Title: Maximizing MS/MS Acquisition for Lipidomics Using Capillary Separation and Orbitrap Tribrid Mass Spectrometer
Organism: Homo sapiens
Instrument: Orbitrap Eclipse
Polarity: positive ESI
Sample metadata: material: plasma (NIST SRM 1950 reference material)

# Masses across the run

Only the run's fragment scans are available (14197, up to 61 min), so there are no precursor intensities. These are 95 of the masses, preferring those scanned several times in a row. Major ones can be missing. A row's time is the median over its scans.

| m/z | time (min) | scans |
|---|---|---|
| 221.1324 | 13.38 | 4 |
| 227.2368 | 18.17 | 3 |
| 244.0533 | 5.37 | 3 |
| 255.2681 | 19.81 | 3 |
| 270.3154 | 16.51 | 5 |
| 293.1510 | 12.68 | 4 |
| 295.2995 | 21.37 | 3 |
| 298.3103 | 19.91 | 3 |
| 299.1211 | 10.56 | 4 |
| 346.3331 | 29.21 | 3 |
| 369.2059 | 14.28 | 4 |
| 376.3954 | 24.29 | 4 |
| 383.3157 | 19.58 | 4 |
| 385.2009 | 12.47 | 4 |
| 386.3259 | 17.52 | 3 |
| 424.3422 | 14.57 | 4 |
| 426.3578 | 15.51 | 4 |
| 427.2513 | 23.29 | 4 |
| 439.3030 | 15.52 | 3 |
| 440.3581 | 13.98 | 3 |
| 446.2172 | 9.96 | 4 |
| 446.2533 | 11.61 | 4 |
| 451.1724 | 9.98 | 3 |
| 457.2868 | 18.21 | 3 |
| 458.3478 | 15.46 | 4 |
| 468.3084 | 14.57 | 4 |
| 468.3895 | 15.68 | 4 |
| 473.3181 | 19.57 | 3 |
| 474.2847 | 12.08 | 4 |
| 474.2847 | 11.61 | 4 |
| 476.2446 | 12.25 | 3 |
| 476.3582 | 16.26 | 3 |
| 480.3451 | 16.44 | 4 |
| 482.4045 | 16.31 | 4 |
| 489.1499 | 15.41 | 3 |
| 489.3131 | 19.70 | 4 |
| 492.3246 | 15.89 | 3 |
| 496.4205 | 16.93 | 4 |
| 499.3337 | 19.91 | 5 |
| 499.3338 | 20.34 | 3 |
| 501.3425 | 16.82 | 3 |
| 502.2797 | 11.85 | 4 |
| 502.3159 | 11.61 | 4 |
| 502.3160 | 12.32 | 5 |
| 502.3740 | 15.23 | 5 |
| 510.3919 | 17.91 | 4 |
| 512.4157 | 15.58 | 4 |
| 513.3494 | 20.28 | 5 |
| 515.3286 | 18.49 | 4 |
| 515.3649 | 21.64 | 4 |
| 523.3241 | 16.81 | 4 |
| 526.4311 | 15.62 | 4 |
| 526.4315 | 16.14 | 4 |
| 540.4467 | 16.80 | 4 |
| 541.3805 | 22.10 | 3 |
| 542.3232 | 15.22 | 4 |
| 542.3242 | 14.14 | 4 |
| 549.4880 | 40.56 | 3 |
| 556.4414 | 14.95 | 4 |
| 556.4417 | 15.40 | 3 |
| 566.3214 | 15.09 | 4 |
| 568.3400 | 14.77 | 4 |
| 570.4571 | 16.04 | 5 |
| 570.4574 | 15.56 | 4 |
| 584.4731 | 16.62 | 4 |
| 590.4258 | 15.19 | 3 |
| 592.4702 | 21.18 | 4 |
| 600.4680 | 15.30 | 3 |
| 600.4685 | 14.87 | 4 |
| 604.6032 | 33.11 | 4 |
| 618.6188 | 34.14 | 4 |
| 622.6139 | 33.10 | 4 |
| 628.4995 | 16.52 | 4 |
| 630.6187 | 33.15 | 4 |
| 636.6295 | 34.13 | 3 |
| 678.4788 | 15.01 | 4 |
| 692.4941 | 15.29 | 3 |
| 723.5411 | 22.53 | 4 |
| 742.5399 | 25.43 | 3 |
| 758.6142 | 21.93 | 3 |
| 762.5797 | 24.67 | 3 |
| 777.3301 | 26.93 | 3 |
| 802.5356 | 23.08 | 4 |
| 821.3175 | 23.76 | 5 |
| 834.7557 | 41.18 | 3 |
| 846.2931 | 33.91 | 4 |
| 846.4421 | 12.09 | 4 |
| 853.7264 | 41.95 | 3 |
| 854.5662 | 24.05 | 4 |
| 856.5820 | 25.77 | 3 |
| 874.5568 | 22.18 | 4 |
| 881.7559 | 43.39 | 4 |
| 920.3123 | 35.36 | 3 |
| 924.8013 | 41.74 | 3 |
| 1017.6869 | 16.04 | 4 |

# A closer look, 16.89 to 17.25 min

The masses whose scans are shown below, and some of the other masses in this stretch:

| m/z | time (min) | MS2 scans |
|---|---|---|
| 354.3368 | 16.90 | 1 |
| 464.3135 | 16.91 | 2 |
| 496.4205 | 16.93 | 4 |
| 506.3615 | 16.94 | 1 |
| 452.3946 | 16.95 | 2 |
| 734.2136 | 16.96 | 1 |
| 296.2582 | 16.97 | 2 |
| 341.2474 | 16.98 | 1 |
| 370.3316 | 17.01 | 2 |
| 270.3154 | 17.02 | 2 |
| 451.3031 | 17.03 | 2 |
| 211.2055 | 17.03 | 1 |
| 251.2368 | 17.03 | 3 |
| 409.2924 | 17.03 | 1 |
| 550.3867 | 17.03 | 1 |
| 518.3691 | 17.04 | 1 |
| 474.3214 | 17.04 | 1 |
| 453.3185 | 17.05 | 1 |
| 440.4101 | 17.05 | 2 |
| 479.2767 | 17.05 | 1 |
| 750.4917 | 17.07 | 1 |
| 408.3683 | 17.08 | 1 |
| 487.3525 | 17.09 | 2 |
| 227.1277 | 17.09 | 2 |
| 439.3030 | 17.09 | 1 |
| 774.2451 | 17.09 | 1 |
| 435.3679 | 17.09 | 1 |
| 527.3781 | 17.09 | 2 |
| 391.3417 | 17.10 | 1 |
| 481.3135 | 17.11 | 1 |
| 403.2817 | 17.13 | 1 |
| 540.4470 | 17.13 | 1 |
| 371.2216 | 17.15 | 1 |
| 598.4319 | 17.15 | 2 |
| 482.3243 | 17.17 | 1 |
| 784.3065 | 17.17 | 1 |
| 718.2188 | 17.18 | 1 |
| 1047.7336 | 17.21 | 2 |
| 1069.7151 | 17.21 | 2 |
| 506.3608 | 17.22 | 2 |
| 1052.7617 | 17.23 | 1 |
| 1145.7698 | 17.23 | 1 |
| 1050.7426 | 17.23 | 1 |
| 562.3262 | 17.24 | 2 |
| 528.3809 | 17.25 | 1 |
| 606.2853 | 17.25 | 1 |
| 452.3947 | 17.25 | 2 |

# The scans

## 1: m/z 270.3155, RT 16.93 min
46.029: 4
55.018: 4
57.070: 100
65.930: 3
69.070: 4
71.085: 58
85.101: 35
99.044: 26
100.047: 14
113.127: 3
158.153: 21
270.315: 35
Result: Ion formula C18H40N+; adduct and structure open.
Annotated peaks: m/z 270.315 C18H40N+ precursor; m/z 85.101 C6H13+; m/z 71.085 C5H11+; m/z 57.070 C4H9+

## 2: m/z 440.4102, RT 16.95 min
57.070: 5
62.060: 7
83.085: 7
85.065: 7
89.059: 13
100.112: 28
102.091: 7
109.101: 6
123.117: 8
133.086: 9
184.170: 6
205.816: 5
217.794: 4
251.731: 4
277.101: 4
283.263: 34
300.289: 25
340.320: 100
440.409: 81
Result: Likely formula C27H53NO3 ([M+H]+, ion C27H54NO3+).
Candidates for C27H53NO3 [M+H]+, with the chance of each: CCCCCCCCCCCCCCCC(=O)OCCN1C(C)(C)CC(O)CC1(C)C (in silico), p=0.20; something else, p=0.80
Annotated peaks: m/z 440.409 C27H54NO3+ precursor; m/z 340.320 C21H42NO2+; m/z 300.289 C18H38NO2+; m/z 283.263 C18H35O2+; m/z 184.170 C11H22NO+; m/z 123.117 C9H15+; m/z 109.101 C8H13+; m/z 102.091 C5H12NO+; m/z 100.112 C6H14N+; m/z 85.065 C5H9O+; m/z 83.085 C6H11+; m/z 62.060 C2H8NO+; m/z 57.070 C4H9+

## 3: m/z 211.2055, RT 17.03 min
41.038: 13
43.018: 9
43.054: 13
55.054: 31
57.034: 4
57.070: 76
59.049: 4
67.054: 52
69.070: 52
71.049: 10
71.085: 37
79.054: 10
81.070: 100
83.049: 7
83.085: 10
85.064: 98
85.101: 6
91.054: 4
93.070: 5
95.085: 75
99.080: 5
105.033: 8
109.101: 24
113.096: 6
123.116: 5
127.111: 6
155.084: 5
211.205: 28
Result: [M+H-H2O]+ of C14H28O2; a weak lead is Myristic acid, CCCCCCCCCCCCCC(=O)O or something close to it.
Annotated peaks: m/z 211.205 C14H27O+ precursor; m/z 127.111 C8H15O+; m/z 123.116 C9H15+; m/z 113.096 C7H13O+; m/z 109.101 C8H13+; m/z 99.080 C6H11O+; m/z 95.085 C7H11+; m/z 93.070 C7H9+; m/z 85.101 C6H13+; m/z 85.064 C5H9O+; m/z 83.085 C6H11+; m/z 83.049 C5H7O+; m/z 81.070 C6H9+; m/z 79.054 C6H7+; m/z 71.085 C5H11+; m/z 71.049 C4H7O+; m/z 69.070 C5H9+; m/z 67.054 C5H7+; m/z 57.070 C4H9+; m/z 57.034 C3H5O+; m/z 55.054 C4H7+; m/z 43.054 C3H7+; m/z 43.018 C2H3O+; m/z 41.038 C3H5+

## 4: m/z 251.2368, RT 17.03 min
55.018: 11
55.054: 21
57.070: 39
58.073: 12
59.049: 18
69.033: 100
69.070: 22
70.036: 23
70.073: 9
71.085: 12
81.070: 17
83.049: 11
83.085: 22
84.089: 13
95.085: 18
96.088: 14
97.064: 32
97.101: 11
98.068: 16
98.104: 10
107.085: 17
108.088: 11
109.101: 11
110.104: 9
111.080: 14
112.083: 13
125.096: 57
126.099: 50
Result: Ion formula C17H31O+; adduct and structure open.
Candidates for C17H30O [M+H]+, with the chance of each: 5,5-dimethyl-3-nonylcyclohex-2-en-1-one, CCCCCCCCCC1=CC(=O)CC(C)(C)C1, p=0.45; something else, p=0.55
Annotated peaks: m/z 125.096 C8H13O+; m/z 111.080 C7H11O+; m/z 109.101 C8H13+; m/z 107.085 C8H11+; m/z 97.101 C7H13+; m/z 97.064 C6H9O+; m/z 95.085 C7H11+; m/z 83.085 C6H11+; m/z 83.049 C5H7O+; m/z 81.070 C6H9+; m/z 71.085 C5H11+; m/z 69.070 C5H9+; m/z 69.033 C4H5O+; m/z 59.049 C3H7O+; m/z 57.070 C4H9+; m/z 55.054 C4H7+; m/z 55.018 C3H3O+

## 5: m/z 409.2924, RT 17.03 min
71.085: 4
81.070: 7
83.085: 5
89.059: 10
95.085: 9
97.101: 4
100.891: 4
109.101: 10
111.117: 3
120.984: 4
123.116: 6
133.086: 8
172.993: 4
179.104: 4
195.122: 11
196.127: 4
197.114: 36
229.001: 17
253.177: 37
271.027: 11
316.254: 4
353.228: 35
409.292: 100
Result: Mass differences fit C4H8 to 353.228. Fragments with one fitting formula: 133.086 C6H13O3+, 123.116 C9H15+, 111.117 C8H15+, 109.101 C8H13+, 97.101 C7H13+, 95.085 C7H11+, 89.059 C4H9O2+, 83.085 C6H11+, 81.070 C6H9+, 71.085 C5H11+. Possible markers: 133.086 (polyethylene glycol unit), 89.059 (polyethylene glycol unit).

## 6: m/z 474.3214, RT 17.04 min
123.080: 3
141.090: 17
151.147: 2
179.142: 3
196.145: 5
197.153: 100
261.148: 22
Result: Ion formula probably C28H44NO5+.
Annotated peaks: m/z 261.148 C16H21O3+; m/z 197.153 C12H21O2+; m/z 141.090 C8H13O2+

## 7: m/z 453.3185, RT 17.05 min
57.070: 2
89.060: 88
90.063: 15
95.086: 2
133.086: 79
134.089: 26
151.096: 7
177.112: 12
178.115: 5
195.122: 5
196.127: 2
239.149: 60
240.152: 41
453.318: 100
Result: Ion formula probably C24H46NaO6+.
Candidates for C24H46O6 [M+Na]+, with the chance of each: Sorbitan stearate, CCCCCCCCCCCCCCCCCC(=O)OCC(O)C1OCC(O)C1O, p=0.17; Diglyceryl monooleate, CCCCCCCCC=CCCCCCCCC(=O)OCC(O)COCC(O)CO, p=0.04; 2-(hydroxymethyl)-6-[(Z)-octadec-9-enoxy]oxane-3,4,5-triol, CCCCCCCCC=CCCCCCCCCOC1OC(CO)C(O)C(O)C1O, p=0.03; something else, p=0.76
Annotated peaks: m/z 453.318 C24H46NaO6+ precursor; m/z 239.149 C10H23O6+; m/z 195.122 C8H19O5+; m/z 151.096 C6H15O4+

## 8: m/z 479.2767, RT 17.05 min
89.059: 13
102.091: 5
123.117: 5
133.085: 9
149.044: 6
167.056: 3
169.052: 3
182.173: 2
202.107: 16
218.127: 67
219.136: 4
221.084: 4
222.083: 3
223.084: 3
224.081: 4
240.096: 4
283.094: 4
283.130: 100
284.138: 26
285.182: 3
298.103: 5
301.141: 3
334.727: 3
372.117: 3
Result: Fragments with one fitting formula: 149.044 C5H9O5+, 133.085 C6H13O3+, 123.117 C9H15+, 102.091 C5H12NO+, 89.059 C4H9O2+.

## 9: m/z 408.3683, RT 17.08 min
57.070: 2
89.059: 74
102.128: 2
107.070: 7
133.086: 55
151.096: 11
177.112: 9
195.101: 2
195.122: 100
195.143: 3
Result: [M+NH4]+ of C22H46O5; a weak lead is 2-[2-[2-(2-tetradecoxyethoxy)ethoxy]ethoxy]ethanol, CCCCCCCCCCCCCCOCCOCCOCCOCCO or something close to it.
Annotated peaks: m/z 195.122 C8H19O5+; m/z 151.096 C6H15O4+; m/z 107.070 C4H11O3+

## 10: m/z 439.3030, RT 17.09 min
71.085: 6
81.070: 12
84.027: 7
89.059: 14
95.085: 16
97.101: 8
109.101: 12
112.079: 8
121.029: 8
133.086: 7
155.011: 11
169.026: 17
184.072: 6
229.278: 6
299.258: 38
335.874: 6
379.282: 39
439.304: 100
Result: Fragments with one fitting formula: 133.086 C6H13O3+, 109.101 C8H13+, 97.101 C7H13+, 95.085 C7H11+, 89.059 C4H9O2+, 81.070 C6H9+, 71.085 C5H11+. Possible markers: 133.086 (polyethylene glycol unit), 89.059 (polyethylene glycol unit). Formula candidates: C23H44NaO6+ 0.23.

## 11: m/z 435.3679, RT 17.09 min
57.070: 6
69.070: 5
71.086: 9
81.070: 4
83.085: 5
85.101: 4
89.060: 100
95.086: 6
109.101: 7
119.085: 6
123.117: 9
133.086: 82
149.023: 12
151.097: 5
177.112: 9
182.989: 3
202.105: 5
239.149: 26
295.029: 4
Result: [M+H]+ of C24H50O6; a weak lead is CCCCCCCCCCCCCCOCCOCCOCCOCCOCCO or something close to it. Class: Organooxygen compounds.
Annotated peaks: m/z 239.149 C10H23O6+; m/z 151.097 C6H15O4+; m/z 123.117 C9H15+; m/z 119.085 C9H11+; m/z 109.101 C8H13+; m/z 95.086 C7H11+; m/z 85.101 C6H13+; m/z 83.085 C6H11+; m/z 81.070 C6H9+; m/z 71.086 C5H11+; m/z 69.070 C5H9+; m/z 57.070 C4H9+

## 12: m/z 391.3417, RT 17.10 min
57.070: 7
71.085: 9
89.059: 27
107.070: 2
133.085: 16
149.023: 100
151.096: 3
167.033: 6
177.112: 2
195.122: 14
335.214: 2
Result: Comes out with scan 9, and the two masses fit one molecule, C22H46O5, as [M+NH4]+ there and [M+H]+ here. So this ion is probably C22H47O5+.

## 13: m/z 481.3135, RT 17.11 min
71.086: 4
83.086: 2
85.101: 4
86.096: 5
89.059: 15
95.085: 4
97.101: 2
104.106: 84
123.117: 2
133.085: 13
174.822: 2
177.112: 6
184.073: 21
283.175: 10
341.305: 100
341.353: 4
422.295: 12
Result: Ion formula probably C25H46NaO7+. This spectrum alone may not be enough to confirm it.
Annotated peaks: m/z 341.305 C21H41O3+; m/z 283.175 C12H27O7+; m/z 85.101 C6H13+; m/z 71.086 C5H11+

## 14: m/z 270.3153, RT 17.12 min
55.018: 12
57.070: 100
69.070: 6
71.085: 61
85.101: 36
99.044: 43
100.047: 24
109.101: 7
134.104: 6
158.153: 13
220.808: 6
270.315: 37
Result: Ion formula C18H40N+; adduct and structure open. Class: Organonitrogen compounds.
Annotated peaks: m/z 270.315 C18H40N+ precursor; m/z 85.101 C6H13+; m/z 71.085 C5H11+; m/z 69.070 C5H9+; m/z 57.070 C4H9+

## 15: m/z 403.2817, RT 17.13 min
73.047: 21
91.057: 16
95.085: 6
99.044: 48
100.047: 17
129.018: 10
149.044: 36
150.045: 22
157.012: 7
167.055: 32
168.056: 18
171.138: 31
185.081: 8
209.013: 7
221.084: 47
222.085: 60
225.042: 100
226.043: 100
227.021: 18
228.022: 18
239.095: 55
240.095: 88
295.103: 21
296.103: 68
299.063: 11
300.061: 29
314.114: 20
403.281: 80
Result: Fragments with one fitting formula: 171.138 C10H19O2+, 129.018 C5H5O4+, 99.044 C5H7O2+, 95.085 C7H11+.

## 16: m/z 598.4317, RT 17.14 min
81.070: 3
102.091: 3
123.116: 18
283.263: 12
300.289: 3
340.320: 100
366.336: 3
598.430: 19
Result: Formula candidates: C33H60NO8+ 0.87. Under C33H60NO8+: fragment formulas: 340.320 C21H42NO2+, 283.263 C18H35O2+, 123.116 C9H15+.

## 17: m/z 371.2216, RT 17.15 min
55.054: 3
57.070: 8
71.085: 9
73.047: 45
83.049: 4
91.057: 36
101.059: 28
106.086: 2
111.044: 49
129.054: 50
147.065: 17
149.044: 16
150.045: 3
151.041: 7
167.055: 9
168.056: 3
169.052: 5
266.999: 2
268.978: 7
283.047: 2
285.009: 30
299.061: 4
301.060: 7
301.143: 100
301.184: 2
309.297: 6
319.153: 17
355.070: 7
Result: Fragments with one fitting formula: 149.044 C5H9O5+, 147.065 C6H11O4+, 129.054 C6H9O3+, 111.044 C6H7O2+, 101.059 C5H9O2+, 71.085 C5H11+, 57.070 C4H9+. Formula candidates: C23H31O4+ 0.33.

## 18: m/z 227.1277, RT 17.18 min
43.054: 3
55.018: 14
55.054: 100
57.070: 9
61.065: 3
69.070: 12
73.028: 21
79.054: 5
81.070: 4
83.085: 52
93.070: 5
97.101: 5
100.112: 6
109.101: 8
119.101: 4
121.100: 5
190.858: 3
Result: Ion formula C12H19O4+; adduct and structure open.
Annotated peaks: m/z 121.100 C9H13+; m/z 109.101 C8H13+; m/z 97.101 C7H13+; m/z 93.070 C7H9+; m/z 83.085 C6H11+; m/z 81.070 C6H9+; m/z 79.054 C6H7+; m/z 73.028 C3H5O2+; m/z 69.070 C5H9+; m/z 57.070 C4H9+; m/z 55.054 C4H7+; m/z 55.018 C3H3O+

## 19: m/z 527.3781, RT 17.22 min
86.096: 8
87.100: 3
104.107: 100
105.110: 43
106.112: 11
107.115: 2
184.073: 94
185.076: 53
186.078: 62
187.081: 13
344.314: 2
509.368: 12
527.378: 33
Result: Fragments with one fitting formula: 104.107 C5H14NO+, 86.096 C5H12N+. Possible markers: 104.107 (choline).

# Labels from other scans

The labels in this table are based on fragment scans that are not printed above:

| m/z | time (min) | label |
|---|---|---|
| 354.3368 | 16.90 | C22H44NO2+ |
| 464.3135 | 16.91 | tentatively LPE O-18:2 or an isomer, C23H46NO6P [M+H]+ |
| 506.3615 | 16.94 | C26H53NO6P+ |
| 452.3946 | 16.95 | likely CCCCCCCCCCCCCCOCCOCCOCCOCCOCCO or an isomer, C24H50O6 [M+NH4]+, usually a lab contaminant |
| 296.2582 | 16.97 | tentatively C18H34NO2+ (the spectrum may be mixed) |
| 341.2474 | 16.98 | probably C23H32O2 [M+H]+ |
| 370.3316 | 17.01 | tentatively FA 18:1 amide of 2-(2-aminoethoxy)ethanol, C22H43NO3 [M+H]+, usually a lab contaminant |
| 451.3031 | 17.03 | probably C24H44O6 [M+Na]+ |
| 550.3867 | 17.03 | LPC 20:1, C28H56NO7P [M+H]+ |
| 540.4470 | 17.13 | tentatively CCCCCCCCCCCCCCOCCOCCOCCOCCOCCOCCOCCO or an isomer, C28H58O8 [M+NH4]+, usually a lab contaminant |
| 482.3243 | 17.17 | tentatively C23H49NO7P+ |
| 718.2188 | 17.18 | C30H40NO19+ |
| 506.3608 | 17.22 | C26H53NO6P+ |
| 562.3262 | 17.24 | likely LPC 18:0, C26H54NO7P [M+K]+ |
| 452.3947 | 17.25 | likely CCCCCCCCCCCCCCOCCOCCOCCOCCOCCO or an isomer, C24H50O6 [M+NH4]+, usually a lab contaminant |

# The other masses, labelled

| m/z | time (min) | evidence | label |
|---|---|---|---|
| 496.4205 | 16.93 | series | probably an ethoxylated polymer, one of a series with steps of C2H4O |
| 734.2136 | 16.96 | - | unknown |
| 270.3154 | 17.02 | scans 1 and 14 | C18H40N+ |
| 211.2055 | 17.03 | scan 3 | tentatively Myristic acid or an isomer, C14H28O2 [M+H-H2O]+ |
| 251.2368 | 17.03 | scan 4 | C17H31O+ |
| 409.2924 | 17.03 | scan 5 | unknown |
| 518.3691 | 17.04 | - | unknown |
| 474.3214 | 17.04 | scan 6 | tentatively C28H44NO5+ |
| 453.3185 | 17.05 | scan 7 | tentatively C24H46NaO6+ |
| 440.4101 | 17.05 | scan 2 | probably C27H53NO3 [M+H]+ |
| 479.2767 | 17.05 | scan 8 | unknown |
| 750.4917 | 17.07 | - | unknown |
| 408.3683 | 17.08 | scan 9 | tentatively 2-[2-[2-(2-tetradecoxyethoxy)ethoxy]ethoxy]ethanol or an isomer, C22H46O5 [M+NH4]+, usually a lab contaminant |
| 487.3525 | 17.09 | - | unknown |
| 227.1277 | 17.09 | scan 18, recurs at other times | C12H19O4+ (perhaps background, or a peak's tail) |
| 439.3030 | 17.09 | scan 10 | unknown |
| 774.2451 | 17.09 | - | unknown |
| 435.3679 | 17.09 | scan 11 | tentatively CCCCCCCCCCCCCCOCCOCCOCCOCCOCCO or an isomer, C24H50O6 [M+H]+, usually a lab contaminant |
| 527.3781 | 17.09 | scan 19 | unknown |
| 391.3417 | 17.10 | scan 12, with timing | probably [M+H]+ of the molecule that gives 408.3683 (C22H46O5), usually a lab contaminant |
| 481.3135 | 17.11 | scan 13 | tentatively C25H46NaO7+ |
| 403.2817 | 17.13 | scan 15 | unknown |
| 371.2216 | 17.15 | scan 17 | unknown |
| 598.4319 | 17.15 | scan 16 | unknown |
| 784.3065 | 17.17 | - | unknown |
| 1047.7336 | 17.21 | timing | probably [2M+H]+ of the molecule that gives 562.3262 (likely LPC 18:0) |
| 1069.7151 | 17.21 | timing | probably [2M+Na]+ of the molecule that gives 562.3262 (likely LPC 18:0) |
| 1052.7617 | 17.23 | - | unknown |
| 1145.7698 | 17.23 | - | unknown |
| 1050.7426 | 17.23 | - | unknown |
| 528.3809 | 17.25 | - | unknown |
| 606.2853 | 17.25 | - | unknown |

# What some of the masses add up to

- At 17.08 min, 2 masses probably come from one molecule, tentatively 2-[2-[2-(2-tetradecoxyethoxy)ethoxy]ethoxy]ethanol or an isomer (C22H46O5), usually a lab contaminant: 408.3683 [M+NH4]+ and 391.3417 [M+H]+.
- At 17.24 min, 3 masses probably come from one molecule, likely LPC 18:0 (C26H54NO7P): 562.3262 [M+K]+, 1047.7336 [2M+H]+ and 1069.7151 [2M+Na]+.